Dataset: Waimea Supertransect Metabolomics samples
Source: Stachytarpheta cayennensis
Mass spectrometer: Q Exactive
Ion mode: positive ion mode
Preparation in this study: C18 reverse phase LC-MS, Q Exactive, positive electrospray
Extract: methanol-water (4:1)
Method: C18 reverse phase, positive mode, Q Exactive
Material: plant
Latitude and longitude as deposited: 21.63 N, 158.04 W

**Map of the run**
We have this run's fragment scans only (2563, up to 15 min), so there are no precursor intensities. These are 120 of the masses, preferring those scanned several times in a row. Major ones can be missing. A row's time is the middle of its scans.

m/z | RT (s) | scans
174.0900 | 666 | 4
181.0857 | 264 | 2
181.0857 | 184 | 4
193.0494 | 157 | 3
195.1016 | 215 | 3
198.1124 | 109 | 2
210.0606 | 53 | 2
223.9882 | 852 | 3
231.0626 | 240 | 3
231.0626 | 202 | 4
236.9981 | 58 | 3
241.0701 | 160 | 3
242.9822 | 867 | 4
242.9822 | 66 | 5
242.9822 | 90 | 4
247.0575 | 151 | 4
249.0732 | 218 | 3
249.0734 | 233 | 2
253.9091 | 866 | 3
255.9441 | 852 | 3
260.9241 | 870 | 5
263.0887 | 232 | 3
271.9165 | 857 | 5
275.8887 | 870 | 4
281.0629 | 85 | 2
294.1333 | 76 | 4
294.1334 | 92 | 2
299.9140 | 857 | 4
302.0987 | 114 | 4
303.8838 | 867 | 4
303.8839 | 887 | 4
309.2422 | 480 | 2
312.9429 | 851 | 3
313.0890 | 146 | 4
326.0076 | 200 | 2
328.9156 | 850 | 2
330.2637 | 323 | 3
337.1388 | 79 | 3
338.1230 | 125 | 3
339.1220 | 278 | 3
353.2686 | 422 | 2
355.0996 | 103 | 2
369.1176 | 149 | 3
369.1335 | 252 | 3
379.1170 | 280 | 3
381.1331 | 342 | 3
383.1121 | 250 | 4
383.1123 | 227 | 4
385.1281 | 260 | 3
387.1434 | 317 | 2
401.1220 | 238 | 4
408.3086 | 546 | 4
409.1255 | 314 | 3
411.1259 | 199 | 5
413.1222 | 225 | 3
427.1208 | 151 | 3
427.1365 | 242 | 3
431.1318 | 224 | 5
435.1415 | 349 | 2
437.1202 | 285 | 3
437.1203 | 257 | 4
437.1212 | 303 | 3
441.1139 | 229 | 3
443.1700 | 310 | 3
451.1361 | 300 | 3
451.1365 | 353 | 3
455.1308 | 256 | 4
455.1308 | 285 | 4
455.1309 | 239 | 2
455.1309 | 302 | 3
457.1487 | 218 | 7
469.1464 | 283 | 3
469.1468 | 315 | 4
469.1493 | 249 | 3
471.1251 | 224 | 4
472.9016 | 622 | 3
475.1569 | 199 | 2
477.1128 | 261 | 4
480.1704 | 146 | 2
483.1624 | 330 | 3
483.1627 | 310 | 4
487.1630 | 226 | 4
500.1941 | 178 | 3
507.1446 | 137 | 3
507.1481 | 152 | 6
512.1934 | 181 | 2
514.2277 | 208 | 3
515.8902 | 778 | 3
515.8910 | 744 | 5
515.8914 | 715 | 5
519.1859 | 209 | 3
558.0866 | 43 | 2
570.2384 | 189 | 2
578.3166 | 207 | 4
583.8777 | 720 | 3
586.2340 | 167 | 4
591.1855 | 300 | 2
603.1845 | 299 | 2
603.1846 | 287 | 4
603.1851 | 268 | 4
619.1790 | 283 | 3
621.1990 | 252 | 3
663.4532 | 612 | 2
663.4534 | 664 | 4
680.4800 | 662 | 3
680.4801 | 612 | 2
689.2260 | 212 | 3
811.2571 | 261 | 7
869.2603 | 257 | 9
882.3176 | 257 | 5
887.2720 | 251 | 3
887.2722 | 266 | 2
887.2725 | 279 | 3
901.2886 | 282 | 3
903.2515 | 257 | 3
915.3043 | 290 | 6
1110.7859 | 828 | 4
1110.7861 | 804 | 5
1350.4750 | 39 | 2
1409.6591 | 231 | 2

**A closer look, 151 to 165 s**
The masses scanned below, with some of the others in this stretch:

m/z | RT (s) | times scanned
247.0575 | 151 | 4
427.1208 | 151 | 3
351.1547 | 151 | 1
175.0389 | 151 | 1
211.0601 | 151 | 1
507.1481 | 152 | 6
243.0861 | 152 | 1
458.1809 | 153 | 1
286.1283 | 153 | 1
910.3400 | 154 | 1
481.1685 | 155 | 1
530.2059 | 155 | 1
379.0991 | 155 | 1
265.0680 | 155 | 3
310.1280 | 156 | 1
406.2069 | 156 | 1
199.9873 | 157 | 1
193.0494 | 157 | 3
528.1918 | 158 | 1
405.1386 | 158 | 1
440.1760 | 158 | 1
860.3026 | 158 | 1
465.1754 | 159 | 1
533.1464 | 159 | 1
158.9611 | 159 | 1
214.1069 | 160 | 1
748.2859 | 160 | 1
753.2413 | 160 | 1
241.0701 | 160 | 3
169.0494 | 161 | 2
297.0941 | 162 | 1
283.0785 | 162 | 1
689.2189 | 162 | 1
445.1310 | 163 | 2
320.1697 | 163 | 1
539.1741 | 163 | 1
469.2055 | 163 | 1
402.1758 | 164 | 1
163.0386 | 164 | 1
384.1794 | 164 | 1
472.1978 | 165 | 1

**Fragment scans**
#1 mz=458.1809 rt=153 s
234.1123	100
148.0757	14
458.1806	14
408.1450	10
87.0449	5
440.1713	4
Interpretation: Tentative composition C24H28NO8+. Estimated probability 0.78.
Peak assignments: 87.0449 C4H7O2+ | 148.0757 C9H10NO+ | 234.1123 C13H16NO3+ | 408.1450 C23H22NO6+ | 440.1713 C24H26NO7+ (H2O lost) | 458.1806 C24H28NO8+ (precursor)

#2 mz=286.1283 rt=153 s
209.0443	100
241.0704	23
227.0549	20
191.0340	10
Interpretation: Ion formula C13H20NO6+; adduct and structure open. Estimated probability 1.00.
Peak assignments: 191.0340 C10H7O4+ | 209.0443 C10H9O5+ | 227.0549 C10H11O6+ (C3H9N lost) | 241.0704 C11H13O6+ (C2H7N lost)

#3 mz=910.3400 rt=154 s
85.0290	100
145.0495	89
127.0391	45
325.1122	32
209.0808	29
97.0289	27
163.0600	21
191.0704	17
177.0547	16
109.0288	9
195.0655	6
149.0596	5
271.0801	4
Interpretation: Ion C35H60NO26+, likely [M+NH4]+ of C35H56O26; structure open. Estimated probability 0.73.
Peak assignments: 85.0290 C4H5O2+ | 97.0289 C5H5O2+ | 109.0288 C6H5O2+ | 127.0391 C6H7O3+ | 145.0495 C6H9O4+ | 149.0596 C9H9O2+ | 163.0600 C6H11O5+ | 177.0547 C10H9O3+ | 191.0704 C11H11O3+ | 195.0655 C10H11O4+ | 209.0808 C11H13O4+

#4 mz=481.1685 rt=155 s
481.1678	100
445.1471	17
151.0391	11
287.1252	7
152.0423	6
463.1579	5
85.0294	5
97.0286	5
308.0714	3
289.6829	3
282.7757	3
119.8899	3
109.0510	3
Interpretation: Ion C21H30NaO11+, likely [M+Na]+ of C21H30O11; structure open. A better scan would help confirm this. Estimated probability 0.75.
Peak assignments: 85.0294 C4H5O2+ | 97.0286 C5H5O2+ | 151.0391 C8H7O3+ | 287.1252 C15H20NaO4+ (C6H10O7 lost) | 463.1579 C21H28NaO10+ (H2O lost) | 481.1678 C21H30NaO11+ (precursor)

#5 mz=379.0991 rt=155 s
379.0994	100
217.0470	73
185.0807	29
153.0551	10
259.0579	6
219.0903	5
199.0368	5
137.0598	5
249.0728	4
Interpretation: Ion C16H20NaO9+, likely [M+Na]+ of C16H20O9; structure open. Estimated probability 0.71.
Peak assignments: 137.0598 C8H9O2+ | 153.0551 C8H9O3+ | 185.0807 C9H13O4+ (C7H7NaO5 lost) | 199.0368 C10H8NaO3+ (C6H12O6 lost) | 217.0470 C10H10NaO4+ (C6H10O5 lost) | 249.0728 C11H14NaO5+ (C5H6O4 lost) | 259.0579 C12H12NaO5+ (C4H8O4 lost) | 379.0994 C16H20NaO9+ (precursor)
Structure candidates for C16H20O9 [M+Na]+, most likely first: Gentiopicroside, C=CC1C2=CCOC(=O)C2=COC1OC1OC(CO)C(O)C(O)C1O: 0.47 | not listed: 0.53

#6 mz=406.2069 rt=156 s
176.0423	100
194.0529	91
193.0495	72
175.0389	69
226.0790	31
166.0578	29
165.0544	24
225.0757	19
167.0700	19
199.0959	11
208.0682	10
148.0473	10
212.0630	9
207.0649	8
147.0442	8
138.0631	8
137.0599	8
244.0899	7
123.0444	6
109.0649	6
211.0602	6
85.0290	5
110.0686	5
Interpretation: Low-mass fragments fit 123.0444 C7H7O2+, 109.0649 C7H9O+.

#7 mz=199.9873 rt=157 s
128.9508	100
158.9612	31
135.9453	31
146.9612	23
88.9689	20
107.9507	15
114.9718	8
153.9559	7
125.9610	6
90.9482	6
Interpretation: Reads as inorganic or metal-containing ion. Estimated probability 0.80.

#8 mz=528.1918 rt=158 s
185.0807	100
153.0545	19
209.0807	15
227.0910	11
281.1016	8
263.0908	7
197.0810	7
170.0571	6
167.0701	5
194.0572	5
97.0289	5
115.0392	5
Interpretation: Ion formula C20H34NO15+; adduct and structure open. Estimated probability 0.98.
Peak assignments: 97.0289 C5H5O2+ | 115.0392 C5H7O3+ | 153.0545 C8H9O3+ | 167.0701 C9H11O3+ | 185.0807 C9H13O4+ | 197.0810 C10H13O4+ | 209.0807 C11H13O4+ | 227.0910 C11H15O5+ | 281.1016 C14H17O6+

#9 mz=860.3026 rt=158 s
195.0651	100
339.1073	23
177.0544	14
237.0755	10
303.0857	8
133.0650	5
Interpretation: Tentative composition C34H54NO24+. Estimated probability 0.64.
Peak assignments: 133.0650 C9H9O+ | 177.0544 C10H9O3+ | 195.0651 C10H11O4+ | 237.0755 C12H13O5+ | 339.1073 C16H19O8+
Structure candidates for C34H50O24 [M+NH4]+, most likely first: C=CC1C2=CCOC(=O)C2=COC1OC1OC(COC2OC(COC3OC(COC4OC(CO)C(O)C(O)C4O)C(O)C(O)C3O)C(O)C(O)C2O)C(O)C(O)C1O: 0.18 | not listed: 0.82

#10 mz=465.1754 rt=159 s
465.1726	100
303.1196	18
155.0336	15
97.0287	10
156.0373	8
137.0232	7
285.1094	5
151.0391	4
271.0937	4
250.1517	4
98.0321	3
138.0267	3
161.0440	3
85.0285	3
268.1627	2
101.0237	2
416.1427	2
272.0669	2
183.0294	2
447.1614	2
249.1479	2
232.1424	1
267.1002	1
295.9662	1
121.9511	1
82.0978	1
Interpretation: Low-mass fragments fit 137.0232 C7H5O3+, 101.0237 C4H5O3+, 97.0287 C5H5O2+, 85.0285 C4H5O2+.

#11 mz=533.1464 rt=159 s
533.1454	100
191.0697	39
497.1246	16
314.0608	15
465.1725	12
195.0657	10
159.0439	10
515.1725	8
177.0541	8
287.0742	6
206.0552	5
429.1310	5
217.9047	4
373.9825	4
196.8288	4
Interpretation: Ion C20H30NaO15+, likely [M+Na]+ of C20H30O15; structure open. Another ion of the same compound would help confirm this. Estimated probability 0.91.
Peak assignments: 159.0439 C10H7O2+ | 177.0541 C10H9O3+ | 191.0697 C11H11O3+ | 195.0657 C10H11O4+ | 206.0552 C9H11NaO4+• | 287.0742 C10H16NaO8+ | 314.0608 C11H15NaO9+• | 533.1454 C20H30NaO15+ (precursor)

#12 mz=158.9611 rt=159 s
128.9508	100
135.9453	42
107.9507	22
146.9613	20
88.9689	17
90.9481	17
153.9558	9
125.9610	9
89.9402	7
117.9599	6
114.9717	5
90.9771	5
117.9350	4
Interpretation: Reads as inorganic or metal-containing ion. Estimated probability 0.80.

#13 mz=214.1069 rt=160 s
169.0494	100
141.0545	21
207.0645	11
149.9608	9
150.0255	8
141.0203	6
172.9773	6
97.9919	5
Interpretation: Tentative composition C10H16NO4+. Estimated probability 0.80.
Peak assignments: 141.0545 C7H9O3+ (C3H7NO lost) | 169.0494 C8H9O4+ (C2H7N lost)

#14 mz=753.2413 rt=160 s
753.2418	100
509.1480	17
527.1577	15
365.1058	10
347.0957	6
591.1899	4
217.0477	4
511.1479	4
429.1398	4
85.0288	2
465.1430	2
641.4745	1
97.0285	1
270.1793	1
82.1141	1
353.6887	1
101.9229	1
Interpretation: Ion C29H46NaO21+, likely [M+Na]+ of C29H46O21; structure open. Estimated probability 0.96.
Peak assignments: 85.0288 C4H5O2+ | 97.0285 C5H5O2+ | 217.0477 C10H10NaO4+ | 347.0957 C12H20NaO10+ | 365.1058 C12H22NaO11+ | 429.1398 C19H25O11+ | 509.1480 C18H30NaO15+ | 527.1577 C18H32NaO16+ | 591.1899 C23H36NaO16+ (C6H10O5 lost) | 753.2418 C29H46NaO21+ (precursor)

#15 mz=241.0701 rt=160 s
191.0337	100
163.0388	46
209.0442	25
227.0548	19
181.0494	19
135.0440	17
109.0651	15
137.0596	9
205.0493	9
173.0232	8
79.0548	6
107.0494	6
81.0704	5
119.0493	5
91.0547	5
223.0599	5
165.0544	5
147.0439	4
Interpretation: Ion C11H13O6+, likely [M+H]+ of C11H12O6; structure open. Estimated probability 0.94.
Peak assignments: 79.0548 C6H7+ (C5H6O6 lost) | 81.0704 C6H9+ (C5H4O6 lost) | 91.0547 C7H7+ (C4H6O6 lost) | 107.0494 C7H7O+ (C4H6O5 lost) | 109.0651 C7H9O+ (C4H4O5 lost) | 119.0493 C8H7O+ (C3H6O5 lost) | 135.0440 C8H7O2+ (C3H6O4 lost) | 137.0596 C8H9O2+ (C3H4O4 lost) | 147.0439 C9H7O2+ (C2H6O4 lost) | 163.0388 C9H7O3+ (C2H6O3 lost) | 165.0544 C9H9O3+ (C2H4O3 lost) | 181.0494 C9H9O4+ (C2H4O2 lost) | 191.0337 C10H7O4+ | 205.0493 C11H9O4+ (2 H2O lost) | 209.0442 C10H9O5+ (CH4O lost) | 223.0599 C11H11O5+ (H2O lost) | 227.0548 C10H11O6+ (CH2 lost)

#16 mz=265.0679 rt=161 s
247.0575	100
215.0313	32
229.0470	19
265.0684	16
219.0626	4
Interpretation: Tentative composition C11H14NaO6+. May be an in-source fragment. Estimated probability 0.68.
Peak assignments: 219.0626 C10H12NaO4+ (CH2O2 lost) | 247.0575 C11H12NaO5+ (H2O lost) | 265.0684 C11H14NaO6+ (precursor)

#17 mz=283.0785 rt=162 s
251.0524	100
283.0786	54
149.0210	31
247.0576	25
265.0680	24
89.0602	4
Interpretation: Ion C11H16NaO7+, likely [M+Na]+ of C11H16O7; structure open. Estimated probability 0.98. Class: Prenol lipids.
Peak assignments: 89.0602 C4H9O2+ (C7H7NaO5 lost) | 149.0210 C6H6NaO3+ (C5H10O4 lost) | 251.0524 C10H12NaO6+ (CH4O lost) | 265.0680 C11H14NaO6+ (H2O lost) | 283.0786 C11H16NaO7+ (precursor)

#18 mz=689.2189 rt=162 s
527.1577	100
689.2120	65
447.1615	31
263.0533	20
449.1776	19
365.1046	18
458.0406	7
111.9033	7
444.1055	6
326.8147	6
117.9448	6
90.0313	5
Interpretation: Ranked ion formulas (unconfirmed): C33H41N2O10S2+, score 0.21.

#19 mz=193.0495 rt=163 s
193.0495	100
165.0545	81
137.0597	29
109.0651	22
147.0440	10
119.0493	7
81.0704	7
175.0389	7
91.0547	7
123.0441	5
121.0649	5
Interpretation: Ion formula C10H9O4+; adduct and structure open. May be an in-source fragment. Estimated probability 1.00.
Peak assignments: 91.0547 C7H7+ (C3H2O4 lost) | 109.0651 C7H9O+ (C3O3 lost) | 119.0493 C8H7O+ (C2H2O3 lost) | 121.0649 C8H9O+ (C2O3 lost) | 123.0441 C7H7O2+ (C3H2O2 lost) | 137.0597 C8H9O2+ (C2O2 lost) | 147.0440 C9H7O2+ (CH2O2 lost) | 165.0545 C9H9O3+ (CO lost) | 175.0389 C10H7O3+ (H2O lost) | 193.0495 C10H9O4+ (precursor)

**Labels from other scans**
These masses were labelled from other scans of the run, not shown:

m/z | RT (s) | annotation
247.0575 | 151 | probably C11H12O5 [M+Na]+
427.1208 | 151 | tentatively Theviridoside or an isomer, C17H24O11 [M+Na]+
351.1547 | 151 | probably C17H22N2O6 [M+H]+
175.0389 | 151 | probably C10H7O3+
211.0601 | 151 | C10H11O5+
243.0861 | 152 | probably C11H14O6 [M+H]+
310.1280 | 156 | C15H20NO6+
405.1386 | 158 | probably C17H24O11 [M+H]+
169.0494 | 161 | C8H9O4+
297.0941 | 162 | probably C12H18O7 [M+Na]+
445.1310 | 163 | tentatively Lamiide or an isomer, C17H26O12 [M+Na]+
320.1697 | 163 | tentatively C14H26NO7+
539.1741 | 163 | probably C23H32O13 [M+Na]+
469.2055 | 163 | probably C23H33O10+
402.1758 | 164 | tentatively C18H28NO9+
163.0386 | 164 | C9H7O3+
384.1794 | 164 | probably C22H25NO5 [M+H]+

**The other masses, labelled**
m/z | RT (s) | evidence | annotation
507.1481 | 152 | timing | probably [2M+Na]+ of the molecule that gives 243.0861 (C11H14O6)
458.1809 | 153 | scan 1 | tentatively C24H28NO8+
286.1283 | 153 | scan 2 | C13H20NO6+
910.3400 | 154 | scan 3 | probably C35H56O26 [M+NH4]+
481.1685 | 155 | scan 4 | probably C21H30O11 [M+Na]+
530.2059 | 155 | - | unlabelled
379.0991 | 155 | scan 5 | probably C16H20O9 [M+Na]+
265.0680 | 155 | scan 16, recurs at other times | tentatively C11H14NaO6+ (perhaps background, or a peak's tail)
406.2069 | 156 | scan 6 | unlabelled
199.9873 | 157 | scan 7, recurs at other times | probably an inorganic or metal-containing ion (perhaps background, or a peak's tail)
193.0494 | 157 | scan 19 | C10H9O4+
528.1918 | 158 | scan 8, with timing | probably [M+NH4]+ of the molecule that gives 533.1464 (C20H30O15)
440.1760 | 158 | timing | probably [M+NH4]+ of the molecule that gives 445.1310 (tentatively Lamiide or an isomer)
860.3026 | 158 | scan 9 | tentatively C34H54NO24+
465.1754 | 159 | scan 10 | unlabelled
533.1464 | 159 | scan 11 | probably C20H30O15 [M+Na]+
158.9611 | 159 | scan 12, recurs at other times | probably an inorganic or metal-containing ion (perhaps background, or a peak's tail)
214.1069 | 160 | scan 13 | tentatively C10H16NO4+
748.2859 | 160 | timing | probably [M+NH4]+ of the molecule that gives 753.2413 (C29H46O21)
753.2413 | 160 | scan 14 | probably C29H46O21 [M+Na]+
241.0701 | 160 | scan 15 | probably C11H12O6 [M+H]+
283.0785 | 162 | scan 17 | probably C11H16O7 [M+Na]+
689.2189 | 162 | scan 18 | unlabelled
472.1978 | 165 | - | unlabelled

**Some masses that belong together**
- At 152 s, 2 masses probably come from one molecule, C11H14O6: 243.0861 [M+H]+ and 507.1481 [2M+Na]+.
- At 159 s, 2 masses probably come from one molecule, C20H30O15: 533.1464 [M+Na]+ and 528.1918 [M+NH4]+.
- At 160 s, 2 masses probably come from one molecule, C29H46O21: 753.2413 [M+Na]+ and 748.2859 [M+NH4]+.
- At 163 s, 2 masses probably come from one molecule, tentatively Lamiide or an isomer (C17H26O12): 445.1310 [M+Na]+ and 440.1760 [M+NH4]+.